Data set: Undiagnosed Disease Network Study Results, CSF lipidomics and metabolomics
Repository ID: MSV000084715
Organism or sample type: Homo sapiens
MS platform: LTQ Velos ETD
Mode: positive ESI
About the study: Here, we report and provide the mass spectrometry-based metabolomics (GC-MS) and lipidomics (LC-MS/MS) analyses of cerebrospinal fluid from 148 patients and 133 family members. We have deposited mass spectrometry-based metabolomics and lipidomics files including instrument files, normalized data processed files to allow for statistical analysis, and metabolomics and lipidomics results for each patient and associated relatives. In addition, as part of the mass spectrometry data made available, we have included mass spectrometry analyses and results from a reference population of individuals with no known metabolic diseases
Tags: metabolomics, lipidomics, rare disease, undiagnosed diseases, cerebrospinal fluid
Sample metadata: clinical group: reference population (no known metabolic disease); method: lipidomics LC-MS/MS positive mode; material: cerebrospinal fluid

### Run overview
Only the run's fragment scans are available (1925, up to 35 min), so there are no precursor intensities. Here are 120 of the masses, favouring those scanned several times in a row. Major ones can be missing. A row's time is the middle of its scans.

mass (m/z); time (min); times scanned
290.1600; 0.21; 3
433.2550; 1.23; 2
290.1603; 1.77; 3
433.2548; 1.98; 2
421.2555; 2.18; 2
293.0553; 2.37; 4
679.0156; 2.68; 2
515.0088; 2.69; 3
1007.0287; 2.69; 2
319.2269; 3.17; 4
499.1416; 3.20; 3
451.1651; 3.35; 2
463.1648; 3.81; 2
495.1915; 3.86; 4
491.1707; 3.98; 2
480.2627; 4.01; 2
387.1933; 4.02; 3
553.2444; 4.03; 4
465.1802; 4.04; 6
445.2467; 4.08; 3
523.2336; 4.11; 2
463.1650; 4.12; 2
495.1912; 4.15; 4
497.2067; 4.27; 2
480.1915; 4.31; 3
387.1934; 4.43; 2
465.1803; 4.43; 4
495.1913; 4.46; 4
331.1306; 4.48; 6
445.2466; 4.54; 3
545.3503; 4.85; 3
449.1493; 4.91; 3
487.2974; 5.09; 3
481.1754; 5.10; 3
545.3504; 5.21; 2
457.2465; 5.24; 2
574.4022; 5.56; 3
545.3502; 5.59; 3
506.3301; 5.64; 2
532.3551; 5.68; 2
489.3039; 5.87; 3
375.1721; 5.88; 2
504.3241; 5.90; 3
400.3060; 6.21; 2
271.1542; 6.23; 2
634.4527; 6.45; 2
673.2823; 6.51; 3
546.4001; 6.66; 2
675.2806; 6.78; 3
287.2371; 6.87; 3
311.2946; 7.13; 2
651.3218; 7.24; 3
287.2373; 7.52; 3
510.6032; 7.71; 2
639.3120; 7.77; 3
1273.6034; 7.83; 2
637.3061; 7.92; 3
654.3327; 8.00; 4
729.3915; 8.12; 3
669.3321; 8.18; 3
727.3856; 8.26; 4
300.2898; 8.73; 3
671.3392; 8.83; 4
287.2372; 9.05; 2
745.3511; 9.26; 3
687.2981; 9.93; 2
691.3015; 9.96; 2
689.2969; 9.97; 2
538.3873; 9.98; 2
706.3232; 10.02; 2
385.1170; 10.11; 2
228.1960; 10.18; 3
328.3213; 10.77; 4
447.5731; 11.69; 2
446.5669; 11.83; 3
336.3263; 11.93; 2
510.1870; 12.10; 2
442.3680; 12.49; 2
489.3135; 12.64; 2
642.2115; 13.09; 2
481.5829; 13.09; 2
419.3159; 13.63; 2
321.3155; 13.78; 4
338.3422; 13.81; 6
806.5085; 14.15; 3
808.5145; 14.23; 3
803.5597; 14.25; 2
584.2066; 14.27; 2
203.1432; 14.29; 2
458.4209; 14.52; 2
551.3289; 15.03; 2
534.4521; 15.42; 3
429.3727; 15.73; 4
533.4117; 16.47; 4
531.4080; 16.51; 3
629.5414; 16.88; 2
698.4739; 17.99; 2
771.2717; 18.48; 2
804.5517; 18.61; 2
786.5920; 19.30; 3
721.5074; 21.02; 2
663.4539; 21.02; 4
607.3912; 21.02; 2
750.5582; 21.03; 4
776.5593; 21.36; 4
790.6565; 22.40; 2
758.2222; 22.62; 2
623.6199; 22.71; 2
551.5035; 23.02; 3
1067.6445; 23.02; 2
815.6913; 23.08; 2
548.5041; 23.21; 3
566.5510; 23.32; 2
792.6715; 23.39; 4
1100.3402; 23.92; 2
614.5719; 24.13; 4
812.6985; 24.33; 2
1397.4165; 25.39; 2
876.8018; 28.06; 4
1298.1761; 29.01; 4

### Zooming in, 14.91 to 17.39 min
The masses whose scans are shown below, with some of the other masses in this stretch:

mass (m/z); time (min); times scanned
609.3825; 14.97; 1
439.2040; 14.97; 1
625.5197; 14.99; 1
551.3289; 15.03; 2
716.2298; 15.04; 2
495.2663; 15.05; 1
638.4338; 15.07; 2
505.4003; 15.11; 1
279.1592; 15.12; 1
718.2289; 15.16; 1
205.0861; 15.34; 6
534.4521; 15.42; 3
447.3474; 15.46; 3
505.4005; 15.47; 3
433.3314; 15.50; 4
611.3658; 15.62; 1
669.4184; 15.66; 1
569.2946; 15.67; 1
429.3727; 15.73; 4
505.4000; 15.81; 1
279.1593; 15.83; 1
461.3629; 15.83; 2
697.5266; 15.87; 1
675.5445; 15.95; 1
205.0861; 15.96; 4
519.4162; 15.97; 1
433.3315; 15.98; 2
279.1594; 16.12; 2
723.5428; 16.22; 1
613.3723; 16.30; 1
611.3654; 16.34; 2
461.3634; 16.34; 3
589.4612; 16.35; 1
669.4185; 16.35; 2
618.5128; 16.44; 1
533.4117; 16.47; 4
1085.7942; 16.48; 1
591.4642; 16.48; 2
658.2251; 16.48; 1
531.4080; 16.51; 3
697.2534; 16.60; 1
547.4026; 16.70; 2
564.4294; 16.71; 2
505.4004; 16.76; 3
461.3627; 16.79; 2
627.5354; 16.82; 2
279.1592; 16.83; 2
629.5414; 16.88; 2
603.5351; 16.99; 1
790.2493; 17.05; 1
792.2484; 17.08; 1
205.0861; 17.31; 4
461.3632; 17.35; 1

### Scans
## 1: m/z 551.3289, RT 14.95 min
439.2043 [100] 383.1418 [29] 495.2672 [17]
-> Tentatively bis(2,4-ditert-butylphenyl) phenyl phosphate, CC(C)(C)c1ccc(OP(=O)(Oc2ccccc2)Oc2ccc(C(C)(C)C)cc2C(C)(C)C)c(C(C)(C)C)c1 (C34H47O4P, [M+H]+). Class: Organic phosphoric acids and derivatives.
Candidates for C34H47O4P [M+H]+, with the chance of each:
  bis(2,4-ditert-butylphenyl) phenyl phosphate, CC(C)(C)c1ccc(OP(=O)(Oc2ccccc2)Oc2ccc(C(C)(C)C)cc2C(C)(C)C)c(C(C)(C)C)c1 0.55
  not listed 0.45
Peaks:
  383.1418 C22H24O4P+
  439.2043 C26H32O4P+
  495.2672 C30H40O4P+ (loss of C4H8)

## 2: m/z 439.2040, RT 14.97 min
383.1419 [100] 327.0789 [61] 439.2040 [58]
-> Ion C26H32O4P+, likely [M+H]+ of C26H31O4P; structure open.
Peaks:
  327.0789 C18H16O4P+
  383.1419 C22H24O4P+ (loss of C4H8)
  439.2040 C26H32O4P+ precursor

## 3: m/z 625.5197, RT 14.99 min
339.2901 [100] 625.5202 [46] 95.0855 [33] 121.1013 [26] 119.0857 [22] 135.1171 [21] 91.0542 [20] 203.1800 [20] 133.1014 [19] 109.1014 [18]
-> Ion C41H69O4+, likely [M+H-H2O]+ of C41H70O5; structure open.
Peaks:
  91.0542 C7H7+
  95.0855 C7H11+
  109.1014 C8H13+
  119.0857 C9H11+
  121.1013 C9H13+
  133.1014 C10H13+
  135.1171 C10H15+
  203.1800 C15H23+
  339.2901 C21H39O3+
  625.5202 C41H69O4+ precursor

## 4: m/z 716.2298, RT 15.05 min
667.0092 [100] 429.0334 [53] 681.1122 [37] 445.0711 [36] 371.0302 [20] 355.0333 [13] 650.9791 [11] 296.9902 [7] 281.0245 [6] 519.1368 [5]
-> Reads as siloxane background ion. A better scan would help confirm this.

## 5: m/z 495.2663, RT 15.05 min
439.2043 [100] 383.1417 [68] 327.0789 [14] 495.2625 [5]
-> Tentatively tris(4-tert-butylphenyl) phosphate, CC(C)(C)c1ccc(OP(=O)(Oc2ccc(C(C)(C)C)cc2)Oc2ccc(C(C)(C)C)cc2)cc1 (C30H39O4P, [M+H]+). Class: Organic phosphoric acids and derivatives.
Candidates for C30H39O4P [M+H]+, with the chance of each:
  tris(4-tert-butylphenyl) phosphate, CC(C)(C)c1ccc(OP(=O)(Oc2ccc(C(C)(C)C)cc2)Oc2ccc(C(C)(C)C)cc2)cc1 0.53
  Tris(tert-butylphenyl) phosphate, CC(C)(C)c1ccccc1OP(=O)(Oc1ccccc1C(C)(C)C)Oc1ccccc1C(C)(C)C 0.09
  tris[4-(2-methylpropyl)phenyl] phosphate, CC(C)Cc1ccc(OP(=O)(Oc2ccc(CC(C)C)cc2)Oc2ccc(CC(C)C)cc2)cc1 0.06
  not listed 0.32
Peaks:
  327.0789 C18H16O4P+
  383.1417 C22H24O4P+
  439.2043 C26H32O4P+ (loss of C4H8)
  495.2625 C30H40O4P+ precursor

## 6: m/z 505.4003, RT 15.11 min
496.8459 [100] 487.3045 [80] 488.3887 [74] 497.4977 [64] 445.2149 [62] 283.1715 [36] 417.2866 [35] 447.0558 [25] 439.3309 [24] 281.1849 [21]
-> Ion formula probably C30H53N2O4+. A better scan would help confirm this. Much of the strong signal is not assigned to this ion.

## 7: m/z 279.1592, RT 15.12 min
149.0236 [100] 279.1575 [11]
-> Tentatively Dibutyl phthalate, CCCCOC(=O)c1ccccc1C(=O)OCCCC or a related isomer (C16H22O4, [M+H]+). Class: Benzene and substituted derivatives.
Peaks:
  149.0236 C8H5O3+
  279.1575 C16H23O4+ precursor

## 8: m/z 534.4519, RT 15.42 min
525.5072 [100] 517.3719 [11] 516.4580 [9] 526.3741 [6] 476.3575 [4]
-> Ion formula probably C33H60NO4+. A better scan would help confirm this. Much of the strong signal is not assigned to this ion.

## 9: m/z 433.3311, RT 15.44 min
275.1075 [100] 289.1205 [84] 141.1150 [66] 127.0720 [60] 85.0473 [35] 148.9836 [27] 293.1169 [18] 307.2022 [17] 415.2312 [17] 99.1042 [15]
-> Ion formula probably C27H45O4+. A better scan would help confirm this. Much of the strong signal is not assigned to this ion.

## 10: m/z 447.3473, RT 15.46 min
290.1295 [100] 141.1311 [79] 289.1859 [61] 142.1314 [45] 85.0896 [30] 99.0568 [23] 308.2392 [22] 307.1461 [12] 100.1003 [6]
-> Ion formula probably C28H47O4+. A better scan would help confirm this. Much of the strong signal is not assigned to this ion.

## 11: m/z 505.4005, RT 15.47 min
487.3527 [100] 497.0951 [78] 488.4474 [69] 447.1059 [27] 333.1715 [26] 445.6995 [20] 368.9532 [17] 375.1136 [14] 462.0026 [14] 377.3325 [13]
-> Ion formula probably C30H53N2O4+. A better scan would help confirm this. Much of the strong signal is not assigned to this ion.

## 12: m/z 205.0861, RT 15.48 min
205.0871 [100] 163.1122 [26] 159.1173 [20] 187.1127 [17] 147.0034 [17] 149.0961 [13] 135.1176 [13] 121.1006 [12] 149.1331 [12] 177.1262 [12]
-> Ion formula probably C12H13O3+. A better scan would help confirm this.

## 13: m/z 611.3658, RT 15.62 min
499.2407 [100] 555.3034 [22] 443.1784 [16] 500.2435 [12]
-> Ion formula probably C40H52O3P+. Class: Benzene and substituted derivatives.
Candidates for C40H51O3P [M+H]+, with the chance of each:
  CC(C)(C)c1ccc(OP(Oc2ccc(-c3ccccc3)cc2)Oc2ccc(C(C)(C)C)cc2C(C)(C)C)c(C(C)(C)C)c1 (in silico) 0.10
  not listed 0.90
Peaks:
  443.1784 C28H28O3P+
  499.2407 C32H36O3P+
  555.3034 C36H44O3P+ (loss of C4H8)

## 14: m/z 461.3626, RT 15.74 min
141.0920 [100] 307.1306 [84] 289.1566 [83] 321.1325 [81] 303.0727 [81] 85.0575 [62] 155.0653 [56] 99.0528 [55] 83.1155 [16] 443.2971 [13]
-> Ion formula probably C29H49O4+. Much of the strong signal is not assigned to this ion.

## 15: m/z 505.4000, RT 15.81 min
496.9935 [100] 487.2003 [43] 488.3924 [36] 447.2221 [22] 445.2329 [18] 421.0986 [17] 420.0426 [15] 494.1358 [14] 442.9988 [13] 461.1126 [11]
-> Ion formula probably C30H53N2O4+. A better scan would help confirm this. Much of the strong signal is not assigned to this ion.

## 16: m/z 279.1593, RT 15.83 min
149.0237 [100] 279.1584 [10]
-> Tentatively Dibutyl phthalate, CCCCOC(=O)c1ccccc1C(=O)OCCCC or a related isomer (C16H22O4, [M+H]+). Class: Benzene and substituted derivatives.
Peaks:
  149.0237 C8H5O3+
  279.1584 C16H23O4+ precursor

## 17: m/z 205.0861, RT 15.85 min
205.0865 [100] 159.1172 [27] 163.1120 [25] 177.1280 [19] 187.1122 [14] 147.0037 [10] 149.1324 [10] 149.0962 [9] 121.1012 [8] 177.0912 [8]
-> Ion formula probably C12H13O3+. A better scan would help confirm this.

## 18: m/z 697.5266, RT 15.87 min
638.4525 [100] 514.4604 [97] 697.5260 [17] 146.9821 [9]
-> Lipid SM 32:1;O2 (C37H75N2O6P, [M+Na]+); chains and positions are not fixed.
Peaks:
  146.9821 C2H5NaO4P+
  514.4604 C32H61NNaO2+
  638.4525 C34H66NNaO6P+ (loss of C3H9N)
  697.5260 C37H75N2NaO6P+ precursor

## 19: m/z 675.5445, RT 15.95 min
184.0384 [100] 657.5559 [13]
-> Ion formula probably C37H76N2O6P+. A better scan would help confirm this.

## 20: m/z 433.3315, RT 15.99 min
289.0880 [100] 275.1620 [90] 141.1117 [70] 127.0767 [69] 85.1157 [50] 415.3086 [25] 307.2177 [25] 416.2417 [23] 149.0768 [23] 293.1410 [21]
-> Ion formula probably C27H45O4+. A better scan would help confirm this. Much of the strong signal is not assigned to this ion.

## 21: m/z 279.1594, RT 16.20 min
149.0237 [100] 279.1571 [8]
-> Tentatively Dibutyl phthalate, CCCCOC(=O)c1ccccc1C(=O)OCCCC or a related isomer (C16H22O4, [M+H]+). Class: Benzene and substituted derivatives.
Candidates for C16H22O4 [M+H]+, with the chance of each:
  Dibutyl phthalate, CCCCOC(=O)c1ccccc1C(=O)OCCCC 0.36
  Diisobutyl phthalate, CC(C)COC(=O)c1ccccc1C(=O)OCC(C)C 0.07
  Octyl hydrogen phthalate, CCCCCCCCOC(=O)c1ccccc1C(=O)O 0.06
  not listed 0.51
Peaks:
  149.0237 C8H5O3+
  279.1571 C16H23O4+ precursor

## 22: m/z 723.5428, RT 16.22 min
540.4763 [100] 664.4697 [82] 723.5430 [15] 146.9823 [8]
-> Tentatively the lipid SM 34:2;O2 (C39H77N2O6P, [M+Na]+).
Peaks:
  146.9823 C2H5NaO4P+
  540.4763 C34H63NNaO2+
  664.4697 C36H68NNaO6P+ (loss of C3H9N)
  723.5430 C39H77N2NaO6P+ precursor

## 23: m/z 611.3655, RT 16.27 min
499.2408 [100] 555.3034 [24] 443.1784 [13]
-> Ion formula probably C40H52O3P+. Class: Benzene and substituted derivatives.
Candidates for C40H51O3P [M+H]+, with the chance of each:
  CC(C)(C)c1ccc(OP(Oc2ccc(-c3ccccc3)cc2)Oc2ccc(C(C)(C)C)cc2C(C)(C)C)c(C(C)(C)C)c1 (in silico) 0.10
  not listed 0.90
Peaks:
  443.1784 C28H28O3P+
  499.2408 C32H36O3P+
  555.3034 C36H44O3P+ (loss of C4H8)

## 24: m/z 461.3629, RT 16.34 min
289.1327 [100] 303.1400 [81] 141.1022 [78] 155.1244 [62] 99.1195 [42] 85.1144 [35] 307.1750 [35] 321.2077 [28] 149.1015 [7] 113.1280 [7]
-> Ion formula C29H49O4+; adduct and structure open. A better scan would help confirm this. Much of the strong signal is not assigned to this ion.

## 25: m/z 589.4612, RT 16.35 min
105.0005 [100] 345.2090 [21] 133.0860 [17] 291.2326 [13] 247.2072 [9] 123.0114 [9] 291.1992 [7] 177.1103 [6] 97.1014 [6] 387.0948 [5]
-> By mass alone: 133.0860 C6H13O3+, 97.1014 C7H13+. Ranked ion formulas (unconfirmed): C32H65N2O5S+, score 0.13. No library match.

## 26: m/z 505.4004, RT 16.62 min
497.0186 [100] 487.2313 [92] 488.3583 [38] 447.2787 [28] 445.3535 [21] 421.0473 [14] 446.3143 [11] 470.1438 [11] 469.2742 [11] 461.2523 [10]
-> Ion formula probably C30H53N2O4+. A better scan would help confirm this.

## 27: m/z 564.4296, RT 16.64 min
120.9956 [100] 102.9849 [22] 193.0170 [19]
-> Ion formula C30H62NO6S+; adduct and structure open.
Peaks:
  102.9849 C3H3O2S+
  120.9956 C3H5O3S+
  193.0170 C6H9O5S+

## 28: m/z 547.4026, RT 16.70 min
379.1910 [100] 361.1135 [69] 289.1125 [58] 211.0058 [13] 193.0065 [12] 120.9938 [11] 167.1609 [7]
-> Ion formula probably C30H59O6S+. A better scan would help confirm this. Much of the strong signal is not assigned to this ion.

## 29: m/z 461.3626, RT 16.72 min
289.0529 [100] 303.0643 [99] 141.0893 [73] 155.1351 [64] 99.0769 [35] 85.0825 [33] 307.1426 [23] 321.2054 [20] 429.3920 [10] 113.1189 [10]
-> Ion formula C29H49O4+; adduct and structure open. A better scan would help confirm this. Much of the strong signal is not assigned to this ion.

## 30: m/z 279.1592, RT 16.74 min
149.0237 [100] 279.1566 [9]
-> Tentatively Dibutyl phthalate, CCCCOC(=O)c1ccccc1C(=O)OCCCC or a related isomer (C16H22O4, [M+H]+). Class: Benzene and substituted derivatives.
Peaks:
  149.0237 C8H5O3+
  279.1566 C16H23O4+ precursor

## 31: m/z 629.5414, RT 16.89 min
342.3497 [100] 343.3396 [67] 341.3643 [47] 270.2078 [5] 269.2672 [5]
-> Ion formula probably C41H71O4+. The selected precursor is its M+2 isotope peak.

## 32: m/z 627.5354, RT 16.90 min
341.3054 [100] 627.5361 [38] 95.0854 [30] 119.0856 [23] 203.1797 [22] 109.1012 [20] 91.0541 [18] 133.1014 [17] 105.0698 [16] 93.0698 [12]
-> Ion formula C41H71O4+; adduct and structure open.
Peaks:
  91.0541 C7H7+
  93.0698 C7H9+
  95.0854 C7H11+
  105.0698 C8H9+
  109.1012 C8H13+
  119.0856 C9H11+
  133.1014 C10H13+
  203.1797 C15H23+
  341.3054 C21H41O3+
  627.5361 C41H71O4+ precursor

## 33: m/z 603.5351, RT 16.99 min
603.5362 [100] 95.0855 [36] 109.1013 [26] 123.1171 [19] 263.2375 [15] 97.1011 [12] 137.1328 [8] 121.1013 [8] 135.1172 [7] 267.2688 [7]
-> Ion C39H71O4+, likely [M+H-H2O]+ of C39H72O5; structure open. Class: Glycerolipids.
Peaks:
  95.0855 C7H11+
  97.1011 C7H13+
  109.1013 C8H13+
  121.1013 C9H13+
  123.1171 C9H15+
  135.1172 C10H15+
  137.1328 C10H17+
  263.2375 C18H31O+
  267.2688 C18H35O+
  603.5362 C39H71O4+ precursor

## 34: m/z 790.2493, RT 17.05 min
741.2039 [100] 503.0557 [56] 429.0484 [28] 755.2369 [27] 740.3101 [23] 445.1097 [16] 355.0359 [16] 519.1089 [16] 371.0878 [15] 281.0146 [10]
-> Reads as siloxane background ion. A better scan would help confirm this.

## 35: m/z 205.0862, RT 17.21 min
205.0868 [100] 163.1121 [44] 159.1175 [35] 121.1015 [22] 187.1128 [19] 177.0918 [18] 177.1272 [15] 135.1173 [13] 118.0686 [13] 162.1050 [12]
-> Ion formula probably C12H13O3+. A better scan would help confirm this.

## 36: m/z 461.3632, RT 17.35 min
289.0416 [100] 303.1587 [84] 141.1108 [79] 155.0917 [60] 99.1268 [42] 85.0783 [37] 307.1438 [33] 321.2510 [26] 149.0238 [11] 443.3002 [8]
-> Ion formula C29H49O4+; adduct and structure open. A better scan would help confirm this. Much of the strong signal is not assigned to this ion.

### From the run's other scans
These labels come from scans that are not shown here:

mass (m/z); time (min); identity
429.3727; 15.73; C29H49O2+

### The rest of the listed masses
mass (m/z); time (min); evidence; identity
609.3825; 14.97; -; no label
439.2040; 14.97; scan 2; probably C26H31O4P [M+H]+
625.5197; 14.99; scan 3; probably C41H70O5 [M+H-H2O]+
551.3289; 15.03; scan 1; tentatively bis(2,4-ditert-butylphenyl) phenyl phosphate, C34H47O4P [M+H]+, usually a lab contaminant
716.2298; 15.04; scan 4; probably a siloxane background ion
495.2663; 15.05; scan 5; tentatively tris(4-tert-butylphenyl) phosphate, C30H39O4P [M+H]+, usually a lab contaminant
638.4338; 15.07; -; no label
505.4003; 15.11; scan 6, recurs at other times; tentatively C30H53N2O4+ (the spectrum may be mixed) (perhaps background, or a peak's tail)
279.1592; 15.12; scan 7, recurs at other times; tentatively Dibutyl phthalate or an isomer, C16H22O4 [M+H]+, usually a lab contaminant (perhaps background, or a peak's tail)
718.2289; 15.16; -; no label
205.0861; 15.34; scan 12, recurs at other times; tentatively C12H13O3+ (perhaps background, or a peak's tail)
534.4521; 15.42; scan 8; tentatively C33H60NO4+ (the spectrum may be mixed)
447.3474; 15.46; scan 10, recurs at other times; tentatively C28H47O4+ (the spectrum may be mixed) (perhaps background, or a peak's tail)
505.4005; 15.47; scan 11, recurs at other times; tentatively C30H53N2O4+ (the spectrum may be mixed) (perhaps background, or a peak's tail)
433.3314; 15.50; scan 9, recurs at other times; tentatively C27H45O4+ (the spectrum may be mixed) (perhaps background, or a peak's tail)
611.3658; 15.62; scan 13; tentatively C40H52O3P+
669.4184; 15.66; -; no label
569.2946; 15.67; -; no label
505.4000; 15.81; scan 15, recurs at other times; tentatively C30H53N2O4+ (the spectrum may be mixed) (perhaps background, or a peak's tail)
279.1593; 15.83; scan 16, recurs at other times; tentatively Dibutyl phthalate or an isomer, C16H22O4 [M+H]+, usually a lab contaminant (perhaps background, or a peak's tail)
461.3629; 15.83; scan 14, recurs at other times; tentatively C29H49O4+ (the spectrum may be mixed) (perhaps background, or a peak's tail)
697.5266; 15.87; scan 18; SM 32:1;O2, C37H75N2O6P [M+Na]+
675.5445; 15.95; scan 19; tentatively C37H76N2O6P+
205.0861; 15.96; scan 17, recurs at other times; tentatively C12H13O3+ (perhaps background, or a peak's tail)
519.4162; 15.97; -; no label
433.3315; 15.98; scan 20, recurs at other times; tentatively C27H45O4+ (the spectrum may be mixed) (perhaps background, or a peak's tail)
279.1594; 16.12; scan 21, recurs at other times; tentatively Dibutyl phthalate or an isomer, C16H22O4 [M+H]+, usually a lab contaminant (perhaps background, or a peak's tail)
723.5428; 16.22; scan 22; tentatively SM 34:2;O2, C39H77N2O6P [M+Na]+
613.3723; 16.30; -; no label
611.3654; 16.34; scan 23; tentatively C40H52O3P+
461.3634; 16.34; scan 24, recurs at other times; probably C29H49O4+ (the spectrum may be mixed) (perhaps background, or a peak's tail)
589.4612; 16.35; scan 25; no label
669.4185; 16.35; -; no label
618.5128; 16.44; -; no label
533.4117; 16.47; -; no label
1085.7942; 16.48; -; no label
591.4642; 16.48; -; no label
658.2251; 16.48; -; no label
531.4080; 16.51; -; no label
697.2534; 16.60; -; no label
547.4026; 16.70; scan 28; tentatively C30H59O6S+ (the spectrum may be mixed)
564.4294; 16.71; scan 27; C30H62NO6S+
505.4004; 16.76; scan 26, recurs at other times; tentatively C30H53N2O4+ (perhaps background, or a peak's tail)
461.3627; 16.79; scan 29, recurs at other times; probably C29H49O4+ (the spectrum may be mixed) (perhaps background, or a peak's tail)
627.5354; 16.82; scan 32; C41H71O4+
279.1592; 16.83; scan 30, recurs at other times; tentatively Dibutyl phthalate or an isomer, C16H22O4 [M+H]+, usually a lab contaminant (perhaps background, or a peak's tail)
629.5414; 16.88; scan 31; perhaps an isotope peak of C41H71O4+
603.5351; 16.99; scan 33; probably C39H72O5 [M+H-H2O]+
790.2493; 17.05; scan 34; probably a siloxane background ion
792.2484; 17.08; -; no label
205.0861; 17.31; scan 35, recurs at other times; tentatively C12H13O3+ (perhaps background, or a peak's tail)
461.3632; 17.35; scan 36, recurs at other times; probably C29H49O4+ (the spectrum may be mixed) (perhaps background, or a peak's tail)